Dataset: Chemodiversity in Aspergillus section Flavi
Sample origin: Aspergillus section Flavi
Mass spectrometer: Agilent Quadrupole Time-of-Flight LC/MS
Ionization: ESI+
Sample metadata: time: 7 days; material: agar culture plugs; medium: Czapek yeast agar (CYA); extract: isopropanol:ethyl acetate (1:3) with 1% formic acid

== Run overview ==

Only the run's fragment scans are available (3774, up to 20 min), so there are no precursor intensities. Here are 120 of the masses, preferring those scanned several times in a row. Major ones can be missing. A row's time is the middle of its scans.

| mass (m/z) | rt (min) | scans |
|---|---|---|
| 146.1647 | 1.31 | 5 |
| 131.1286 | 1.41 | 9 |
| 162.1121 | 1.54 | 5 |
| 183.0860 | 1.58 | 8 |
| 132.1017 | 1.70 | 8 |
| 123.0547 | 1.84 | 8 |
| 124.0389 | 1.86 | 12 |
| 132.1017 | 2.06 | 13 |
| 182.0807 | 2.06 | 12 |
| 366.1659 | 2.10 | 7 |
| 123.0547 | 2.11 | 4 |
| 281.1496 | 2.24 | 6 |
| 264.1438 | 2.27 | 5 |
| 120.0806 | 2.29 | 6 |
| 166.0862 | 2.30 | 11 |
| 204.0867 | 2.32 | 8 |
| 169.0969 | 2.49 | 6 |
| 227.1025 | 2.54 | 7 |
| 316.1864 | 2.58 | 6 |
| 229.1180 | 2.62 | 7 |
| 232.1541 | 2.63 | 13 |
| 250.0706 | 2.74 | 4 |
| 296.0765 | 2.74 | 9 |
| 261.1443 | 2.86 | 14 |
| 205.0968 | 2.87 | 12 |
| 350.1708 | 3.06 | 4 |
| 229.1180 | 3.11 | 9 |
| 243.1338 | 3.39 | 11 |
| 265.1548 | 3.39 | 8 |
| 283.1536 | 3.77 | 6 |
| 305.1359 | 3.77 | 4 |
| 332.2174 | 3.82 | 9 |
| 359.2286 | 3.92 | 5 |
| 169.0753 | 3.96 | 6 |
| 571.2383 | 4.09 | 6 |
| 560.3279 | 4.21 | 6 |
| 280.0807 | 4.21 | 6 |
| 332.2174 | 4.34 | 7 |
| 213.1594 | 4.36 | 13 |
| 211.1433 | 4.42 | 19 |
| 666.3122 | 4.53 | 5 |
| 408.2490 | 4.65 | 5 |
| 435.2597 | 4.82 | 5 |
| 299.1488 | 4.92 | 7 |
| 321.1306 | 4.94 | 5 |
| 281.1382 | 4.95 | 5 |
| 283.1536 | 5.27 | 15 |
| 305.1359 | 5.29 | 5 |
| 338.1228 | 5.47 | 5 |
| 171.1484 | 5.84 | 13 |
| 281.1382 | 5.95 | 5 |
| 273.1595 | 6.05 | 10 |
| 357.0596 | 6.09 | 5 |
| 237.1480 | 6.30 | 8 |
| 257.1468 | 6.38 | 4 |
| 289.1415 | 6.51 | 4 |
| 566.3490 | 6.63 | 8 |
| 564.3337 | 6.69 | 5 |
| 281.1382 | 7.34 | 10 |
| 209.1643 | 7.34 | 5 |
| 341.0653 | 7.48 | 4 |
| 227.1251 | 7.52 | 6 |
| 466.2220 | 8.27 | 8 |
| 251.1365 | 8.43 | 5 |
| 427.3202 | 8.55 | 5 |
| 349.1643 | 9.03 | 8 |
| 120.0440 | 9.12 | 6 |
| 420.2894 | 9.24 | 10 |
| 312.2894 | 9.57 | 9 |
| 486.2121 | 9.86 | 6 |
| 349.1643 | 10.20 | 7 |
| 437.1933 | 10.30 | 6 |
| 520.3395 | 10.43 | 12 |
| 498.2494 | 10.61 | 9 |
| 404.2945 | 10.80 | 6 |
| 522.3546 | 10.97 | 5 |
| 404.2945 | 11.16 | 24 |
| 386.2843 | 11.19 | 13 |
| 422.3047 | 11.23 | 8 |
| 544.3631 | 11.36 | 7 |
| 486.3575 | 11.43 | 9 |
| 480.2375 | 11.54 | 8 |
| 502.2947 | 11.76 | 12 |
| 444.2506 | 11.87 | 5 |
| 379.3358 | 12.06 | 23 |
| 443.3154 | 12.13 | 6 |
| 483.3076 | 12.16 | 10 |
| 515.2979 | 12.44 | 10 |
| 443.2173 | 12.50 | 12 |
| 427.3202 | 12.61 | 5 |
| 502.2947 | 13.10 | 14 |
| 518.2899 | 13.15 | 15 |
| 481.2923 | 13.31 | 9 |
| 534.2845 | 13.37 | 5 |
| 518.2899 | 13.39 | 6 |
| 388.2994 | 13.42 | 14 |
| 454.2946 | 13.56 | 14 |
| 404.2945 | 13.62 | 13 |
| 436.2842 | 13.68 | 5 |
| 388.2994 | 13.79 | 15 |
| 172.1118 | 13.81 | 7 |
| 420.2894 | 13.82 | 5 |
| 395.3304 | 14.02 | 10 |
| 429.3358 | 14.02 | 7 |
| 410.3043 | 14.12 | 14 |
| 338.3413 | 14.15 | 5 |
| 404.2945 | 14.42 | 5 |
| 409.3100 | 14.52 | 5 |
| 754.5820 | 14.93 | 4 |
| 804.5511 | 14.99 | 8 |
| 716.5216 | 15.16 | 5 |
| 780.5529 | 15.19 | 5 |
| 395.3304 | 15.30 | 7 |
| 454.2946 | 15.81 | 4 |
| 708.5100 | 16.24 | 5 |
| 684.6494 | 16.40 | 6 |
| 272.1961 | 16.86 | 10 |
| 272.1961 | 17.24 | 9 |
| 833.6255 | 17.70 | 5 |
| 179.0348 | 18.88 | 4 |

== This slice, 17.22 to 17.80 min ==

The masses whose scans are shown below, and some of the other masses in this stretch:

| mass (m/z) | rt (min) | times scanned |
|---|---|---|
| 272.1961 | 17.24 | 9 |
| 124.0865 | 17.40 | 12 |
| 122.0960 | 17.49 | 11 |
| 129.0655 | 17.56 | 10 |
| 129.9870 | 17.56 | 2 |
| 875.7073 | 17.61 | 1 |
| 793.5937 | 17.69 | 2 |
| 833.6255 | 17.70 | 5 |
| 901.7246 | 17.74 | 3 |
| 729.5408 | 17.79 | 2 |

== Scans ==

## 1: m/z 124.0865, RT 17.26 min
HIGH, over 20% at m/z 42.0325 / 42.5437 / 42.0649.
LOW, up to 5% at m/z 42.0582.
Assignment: C6H10N3+; most likely C6H9N3 as [M+H]+. No structure assigned.

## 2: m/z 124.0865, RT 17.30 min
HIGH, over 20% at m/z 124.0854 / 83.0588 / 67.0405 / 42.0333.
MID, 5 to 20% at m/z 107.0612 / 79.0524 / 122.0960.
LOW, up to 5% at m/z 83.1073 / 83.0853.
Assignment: Ion formula C6H10N3+; adduct and structure open. A better scan would help confirm this.

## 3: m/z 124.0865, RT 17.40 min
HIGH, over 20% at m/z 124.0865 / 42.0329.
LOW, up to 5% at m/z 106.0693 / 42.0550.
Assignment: C6H10N3+; most likely C6H9N3 as [M+H]+. No structure assigned.
Candidates for C6H9N3 [M+H]+, with the chance of each:
  benzene-1,3,5-triamine, Nc1cc(N)cc(N)c1 (34%)
  3,3'-Iminobispropanenitrile, N#CCCNCCC#N (7%)
  benzene-1,2,4-triamine, Nc1ccc(N)c(N)c1 (4%)
  2-amino-4,6-dimethylpyrimidine, Cc1cc(C)nc(N)n1 (4%)
  not listed (51%)

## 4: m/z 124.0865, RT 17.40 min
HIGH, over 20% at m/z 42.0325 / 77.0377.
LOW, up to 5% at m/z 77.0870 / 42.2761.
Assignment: C6H10N3+; most likely C6H9N3 as [M+H]+. No structure assigned.

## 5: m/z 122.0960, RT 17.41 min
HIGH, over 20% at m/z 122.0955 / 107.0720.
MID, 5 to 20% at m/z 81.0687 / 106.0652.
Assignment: Ion formula C8H12N+; adduct and structure open.

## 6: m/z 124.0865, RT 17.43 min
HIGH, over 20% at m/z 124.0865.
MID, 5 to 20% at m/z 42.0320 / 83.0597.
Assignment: Ion formula C6H10N3+; adduct and structure open. A better scan would help confirm this.

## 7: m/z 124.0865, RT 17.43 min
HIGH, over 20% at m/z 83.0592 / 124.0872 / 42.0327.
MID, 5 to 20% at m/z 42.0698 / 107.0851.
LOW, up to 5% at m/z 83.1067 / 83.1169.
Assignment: Ion formula C6H10N3+; adduct and structure open. A better scan would help confirm this.

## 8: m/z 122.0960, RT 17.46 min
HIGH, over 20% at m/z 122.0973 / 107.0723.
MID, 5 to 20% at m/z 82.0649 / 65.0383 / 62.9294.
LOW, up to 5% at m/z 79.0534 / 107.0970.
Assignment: C8H12N+; most likely C8H11N as [M+H]+. No structure assigned.
Candidates for C8H11N [M+H]+, with the chance of each:
  2,4,6-Trimethylpyridine, Cc1cc(C)nc(C)c1 (44%)
  3,5-Xylidine, Cc1cc(C)cc(N)c1 (12%)
  N,N-Dimethylaniline, CN(C)c1ccccc1 (8%)
  not listed (36%)

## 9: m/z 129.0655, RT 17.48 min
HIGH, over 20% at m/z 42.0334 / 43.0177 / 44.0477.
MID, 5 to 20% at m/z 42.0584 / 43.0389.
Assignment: Assigned ions: 43.0177 C2H3O+, 42.0334 C2H4N+. Ion formula C5H9N2O2+; adduct and structure open.

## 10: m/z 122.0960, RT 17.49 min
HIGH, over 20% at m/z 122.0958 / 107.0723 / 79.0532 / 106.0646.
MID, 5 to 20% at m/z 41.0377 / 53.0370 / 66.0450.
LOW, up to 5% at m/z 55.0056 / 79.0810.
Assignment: Fragment formulas: 106.0646 C7H8N+, 79.0532 C6H7+. C8H12N+; most likely C8H11N as [M+H]+. No structure assigned. Class: Pyridines and derivatives.
Candidates for C8H11N [M+H]+, with the chance of each:
  2,4,6-Trimethylpyridine, Cc1cc(C)nc(C)c1 (48%)
  2,3,6-trimethylpyridine, Cc1ccc(C)c(C)n1 (6%)
  not listed (46%)

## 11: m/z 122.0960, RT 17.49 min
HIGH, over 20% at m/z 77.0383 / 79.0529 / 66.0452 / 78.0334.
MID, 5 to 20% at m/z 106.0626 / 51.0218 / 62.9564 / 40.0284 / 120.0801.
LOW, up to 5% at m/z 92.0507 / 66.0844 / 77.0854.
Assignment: Ion formula C8H12N+; adduct and structure open. A better scan would help confirm this.

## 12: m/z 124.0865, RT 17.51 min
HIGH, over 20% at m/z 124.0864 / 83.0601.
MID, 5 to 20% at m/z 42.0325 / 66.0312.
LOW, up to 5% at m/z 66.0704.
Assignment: Ion formula C6H10N3+; adduct and structure open. Class: Organonitrogen compounds.

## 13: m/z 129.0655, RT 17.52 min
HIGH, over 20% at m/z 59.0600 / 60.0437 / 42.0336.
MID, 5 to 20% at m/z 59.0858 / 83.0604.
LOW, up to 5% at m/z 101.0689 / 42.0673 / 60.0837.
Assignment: Ion formula C5H9N2O2+; adduct and structure open.

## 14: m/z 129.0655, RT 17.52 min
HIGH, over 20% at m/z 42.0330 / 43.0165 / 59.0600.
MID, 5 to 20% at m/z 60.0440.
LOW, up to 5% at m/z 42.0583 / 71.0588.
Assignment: Ion formula probably C5H9N2O2+.
Candidates, with the chance of each:
  CC(=O)NCC(N)C(=O)O as [M+H-H2O]+ (9%)
  N-(2-oxoazetidin-3-yl)acetamide, CC(=O)NC1CNC1=O as [M+H]+ (4%)
  not listed (87%)

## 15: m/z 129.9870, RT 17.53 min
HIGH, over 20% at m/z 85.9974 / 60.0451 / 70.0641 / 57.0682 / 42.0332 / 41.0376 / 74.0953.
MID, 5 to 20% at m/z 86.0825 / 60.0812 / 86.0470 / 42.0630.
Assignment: Mass differences fit CO2 to 85.9974.

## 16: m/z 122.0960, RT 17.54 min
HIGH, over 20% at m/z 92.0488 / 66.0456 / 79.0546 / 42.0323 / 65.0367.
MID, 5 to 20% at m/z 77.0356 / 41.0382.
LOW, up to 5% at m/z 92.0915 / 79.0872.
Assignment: C8H12N+; most likely C8H11N as [M+H]+. No structure assigned.
Candidates for C8H11N [M+H]+, with the chance of each:
  N,N-Dimethylaniline, CN(C)c1ccccc1 (14%)
  5-Ethyl-2-methylpyridine, CCc1ccc(C)nc1 (12%)
  2,4,6-Trimethylpyridine, Cc1cc(C)nc(C)c1 (4%)
  not listed (70%)

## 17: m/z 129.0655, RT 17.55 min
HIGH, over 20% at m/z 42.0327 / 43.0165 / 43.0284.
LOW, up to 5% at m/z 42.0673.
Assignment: Ion formula C5H9N2O2+; adduct and structure open. A better scan would help confirm this.

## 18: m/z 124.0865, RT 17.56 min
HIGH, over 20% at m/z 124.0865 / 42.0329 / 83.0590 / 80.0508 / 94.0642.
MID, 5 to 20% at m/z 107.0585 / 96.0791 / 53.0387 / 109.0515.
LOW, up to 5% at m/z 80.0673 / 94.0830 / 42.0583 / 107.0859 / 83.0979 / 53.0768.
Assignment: Assigned ions: 53.0387 C4H5+, 42.0329 C2H4N+. Ion formula C6H10N3+; adduct and structure open.

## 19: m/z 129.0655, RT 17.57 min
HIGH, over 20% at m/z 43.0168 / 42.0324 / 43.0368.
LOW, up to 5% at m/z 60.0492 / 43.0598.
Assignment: Ion formula C5H9N2O2+; adduct and structure open. A better scan would help confirm this.

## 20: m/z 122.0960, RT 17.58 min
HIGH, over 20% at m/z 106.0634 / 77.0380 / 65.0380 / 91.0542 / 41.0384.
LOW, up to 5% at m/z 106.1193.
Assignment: Ion formula C8H12N+; adduct and structure open. Class: Benzene and substituted derivatives.

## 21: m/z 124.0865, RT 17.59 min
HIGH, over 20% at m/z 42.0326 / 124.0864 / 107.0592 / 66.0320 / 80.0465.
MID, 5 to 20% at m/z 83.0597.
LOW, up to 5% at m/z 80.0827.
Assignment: Ion formula C6H10N3+; adduct and structure open. A better scan would help confirm this.

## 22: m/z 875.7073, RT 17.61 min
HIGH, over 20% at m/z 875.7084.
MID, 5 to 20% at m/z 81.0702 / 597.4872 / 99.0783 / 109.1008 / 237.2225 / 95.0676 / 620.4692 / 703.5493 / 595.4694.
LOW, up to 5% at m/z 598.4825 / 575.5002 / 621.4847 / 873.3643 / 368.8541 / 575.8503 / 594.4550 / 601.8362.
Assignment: C55H96NaO6+; most likely C55H96O6 as [M+Na]+. No structure assigned.

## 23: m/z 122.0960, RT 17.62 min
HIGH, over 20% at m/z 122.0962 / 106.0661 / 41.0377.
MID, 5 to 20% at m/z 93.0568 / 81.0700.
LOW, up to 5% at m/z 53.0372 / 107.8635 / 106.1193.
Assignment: C8H12N+; most likely C8H11N as [M+H]+. No structure assigned.
Candidates for C8H11N [M+H]+, with the chance of each:
  5-Ethyl-2-methylpyridine, CCc1ccc(C)nc1 (44%)
  2-ethyl-6-methylpyridine, CCc1cccc(C)n1 (13%)
  not listed (43%)

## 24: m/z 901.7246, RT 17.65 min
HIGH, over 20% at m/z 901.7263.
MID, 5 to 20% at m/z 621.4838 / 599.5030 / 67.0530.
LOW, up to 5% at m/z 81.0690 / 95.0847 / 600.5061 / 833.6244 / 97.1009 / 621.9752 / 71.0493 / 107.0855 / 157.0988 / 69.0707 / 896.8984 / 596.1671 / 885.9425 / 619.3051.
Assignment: Fragments: 107.0855 C8H11+, 97.1009 C7H13+, 95.0847 C7H11+, 81.0690 C6H9+, 71.0493 C4H7O+, 69.0707 C5H9+. Ion formula probably C57H98NaO6+.

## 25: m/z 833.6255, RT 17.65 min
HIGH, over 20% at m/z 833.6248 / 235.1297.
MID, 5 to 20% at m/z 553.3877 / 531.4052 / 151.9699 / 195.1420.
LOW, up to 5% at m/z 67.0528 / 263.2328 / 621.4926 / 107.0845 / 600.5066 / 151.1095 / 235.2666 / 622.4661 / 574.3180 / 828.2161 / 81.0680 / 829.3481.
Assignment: Fragments: 531.4052 C33H55O5+, 263.2328 C16H32NaO+, 235.1297 C12H20NaO3+, 107.0845 C8H11+. Ion formula probably C51H86NaO7+.
Candidates for C51H86O7 [M+Na]+, with the chance of each:
  CCC=CCC1C(O)CCC1CC(=O)OCC(COC(=O)CCCCCCCC=CCC=CCCCCC)OC(=O)CCCCCCCC=CCC=CCCCCC (24%)
  CCC=CCC1C(O)CCC1CC(=O)OC(COC(=O)CCCCCCCC=CCC=CCCCCC)COC(=O)CCCCCCCC=CCC=CCCCCC (9%)
  not listed (67%)

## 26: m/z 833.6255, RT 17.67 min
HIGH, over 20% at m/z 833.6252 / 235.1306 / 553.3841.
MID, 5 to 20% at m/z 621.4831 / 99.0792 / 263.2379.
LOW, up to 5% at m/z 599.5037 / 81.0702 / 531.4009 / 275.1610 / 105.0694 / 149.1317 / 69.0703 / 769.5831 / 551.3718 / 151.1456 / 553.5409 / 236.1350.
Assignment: Fragment formulas: 553.3841 C33H54NaO5+, 235.1306 C12H20NaO3+. Ion formula probably C51H86NaO7+.
Candidates for C51H86O7 [M+Na]+, with the chance of each:
  CCC=CCC1C(O)CCC1CC(=O)OCC(COC(=O)CCCCCCCC=CCC=CCCCCC)OC(=O)CCCCCCCC=CCC=CCCCCC (25%)
  CCC=CCC1C(O)CCC1CC(=O)OC(COC(=O)CCCCCCCC=CCC=CCCCCC)COC(=O)CCCCCCCC=CCC=CCCCCC (9%)
  not listed (66%)

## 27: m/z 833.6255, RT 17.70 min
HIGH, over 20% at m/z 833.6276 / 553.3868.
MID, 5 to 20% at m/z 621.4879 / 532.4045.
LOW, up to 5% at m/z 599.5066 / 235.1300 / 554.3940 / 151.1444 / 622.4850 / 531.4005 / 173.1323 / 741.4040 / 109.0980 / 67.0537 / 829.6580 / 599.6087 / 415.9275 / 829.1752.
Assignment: Assigned ions: 621.4879 C41H65O4+, 235.1300 C12H20NaO3+, 173.1323 C13H17+, 67.0537 C5H7+. Ion formula probably C51H86NaO7+.
Candidates for C51H86O7 [M+Na]+, with the chance of each:
  CCC=CCC1C(O)CCC1CC(=O)OCC(COC(=O)CCCCCCCC=CCC=CCCCCC)OC(=O)CCCCCCCC=CCC=CCCCCC (25%)
  CCC=CCC1C(O)CCC1CC(=O)OC(COC(=O)CCCCCCCC=CCC=CCCCCC)COC(=O)CCCCCCCC=CCC=CCCCCC (9%)
  not listed (66%)

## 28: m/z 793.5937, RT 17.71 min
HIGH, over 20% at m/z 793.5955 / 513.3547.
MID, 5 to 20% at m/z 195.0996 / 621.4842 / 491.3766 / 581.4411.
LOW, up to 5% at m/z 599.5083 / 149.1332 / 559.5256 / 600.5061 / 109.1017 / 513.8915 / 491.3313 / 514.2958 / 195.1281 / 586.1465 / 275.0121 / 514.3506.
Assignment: C48H82NaO7+; most likely C48H82O7 as [M+Na]+. No structure assigned.

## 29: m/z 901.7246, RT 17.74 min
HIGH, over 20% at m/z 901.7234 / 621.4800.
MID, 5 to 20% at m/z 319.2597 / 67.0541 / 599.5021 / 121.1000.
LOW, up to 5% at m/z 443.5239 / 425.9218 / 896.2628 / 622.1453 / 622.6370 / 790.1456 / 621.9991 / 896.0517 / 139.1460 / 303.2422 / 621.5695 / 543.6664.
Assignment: Peaks explained: 319.2597 C19H36NaO2+, 121.1000 C9H13+, 67.0541 C5H7+. Ion formula probably C57H98NaO6+.

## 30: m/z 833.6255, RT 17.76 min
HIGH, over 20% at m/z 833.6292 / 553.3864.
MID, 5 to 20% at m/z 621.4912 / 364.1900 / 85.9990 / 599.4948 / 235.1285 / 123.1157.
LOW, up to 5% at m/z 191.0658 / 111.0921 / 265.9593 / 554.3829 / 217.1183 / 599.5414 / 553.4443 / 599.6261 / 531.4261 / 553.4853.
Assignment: Ion formula probably C51H86NaO7+. A better scan would help confirm this.
Candidates for C51H86O7 [M+Na]+, with the chance of each:
  CCC=CCC1C(O)CCC1CC(=O)OCC(COC(=O)CCCCCCCC=CCC=CCCCCC)OC(=O)CCCCCCCC=CCC=CCCCCC (16%)
  CCC=CCC1C(O)CCC1CC(=O)OC(COC(=O)CCCCCCCC=CCC=CCCCCC)COC(=O)CCCCCCCC=CCC=CCCCCC (6%)
  not listed (78%)

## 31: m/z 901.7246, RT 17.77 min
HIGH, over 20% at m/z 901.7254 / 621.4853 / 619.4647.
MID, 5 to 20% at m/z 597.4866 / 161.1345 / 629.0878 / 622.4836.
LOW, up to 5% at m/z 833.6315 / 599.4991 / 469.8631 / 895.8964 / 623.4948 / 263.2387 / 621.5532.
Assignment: C59H97O6+; most likely C59H96O6 as [M+H]+. No structure assigned.

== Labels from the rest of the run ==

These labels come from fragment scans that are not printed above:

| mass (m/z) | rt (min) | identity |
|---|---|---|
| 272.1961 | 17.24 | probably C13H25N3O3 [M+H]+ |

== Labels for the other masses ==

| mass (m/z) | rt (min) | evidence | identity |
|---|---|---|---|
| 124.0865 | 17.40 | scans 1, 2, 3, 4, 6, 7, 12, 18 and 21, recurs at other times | probably C6H9N3 [M+H]+ (perhaps background, or a peak's tail) |
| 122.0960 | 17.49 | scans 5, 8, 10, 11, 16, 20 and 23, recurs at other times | probably C8H11N [M+H]+ (perhaps background, or a peak's tail) |
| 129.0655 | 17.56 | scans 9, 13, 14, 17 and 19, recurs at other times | C5H9N2O2+ (perhaps background, or a peak's tail) |
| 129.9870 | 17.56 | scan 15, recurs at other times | unknown (perhaps background, or a peak's tail) |
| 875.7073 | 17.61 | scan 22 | probably C55H96O6 [M+Na]+ |
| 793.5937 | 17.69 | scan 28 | probably C48H82O7 [M+Na]+ |
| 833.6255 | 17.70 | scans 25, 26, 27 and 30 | tentatively C51H86NaO7+ |
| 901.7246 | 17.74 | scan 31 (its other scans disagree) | probably C59H96O6 [M+H]+ |
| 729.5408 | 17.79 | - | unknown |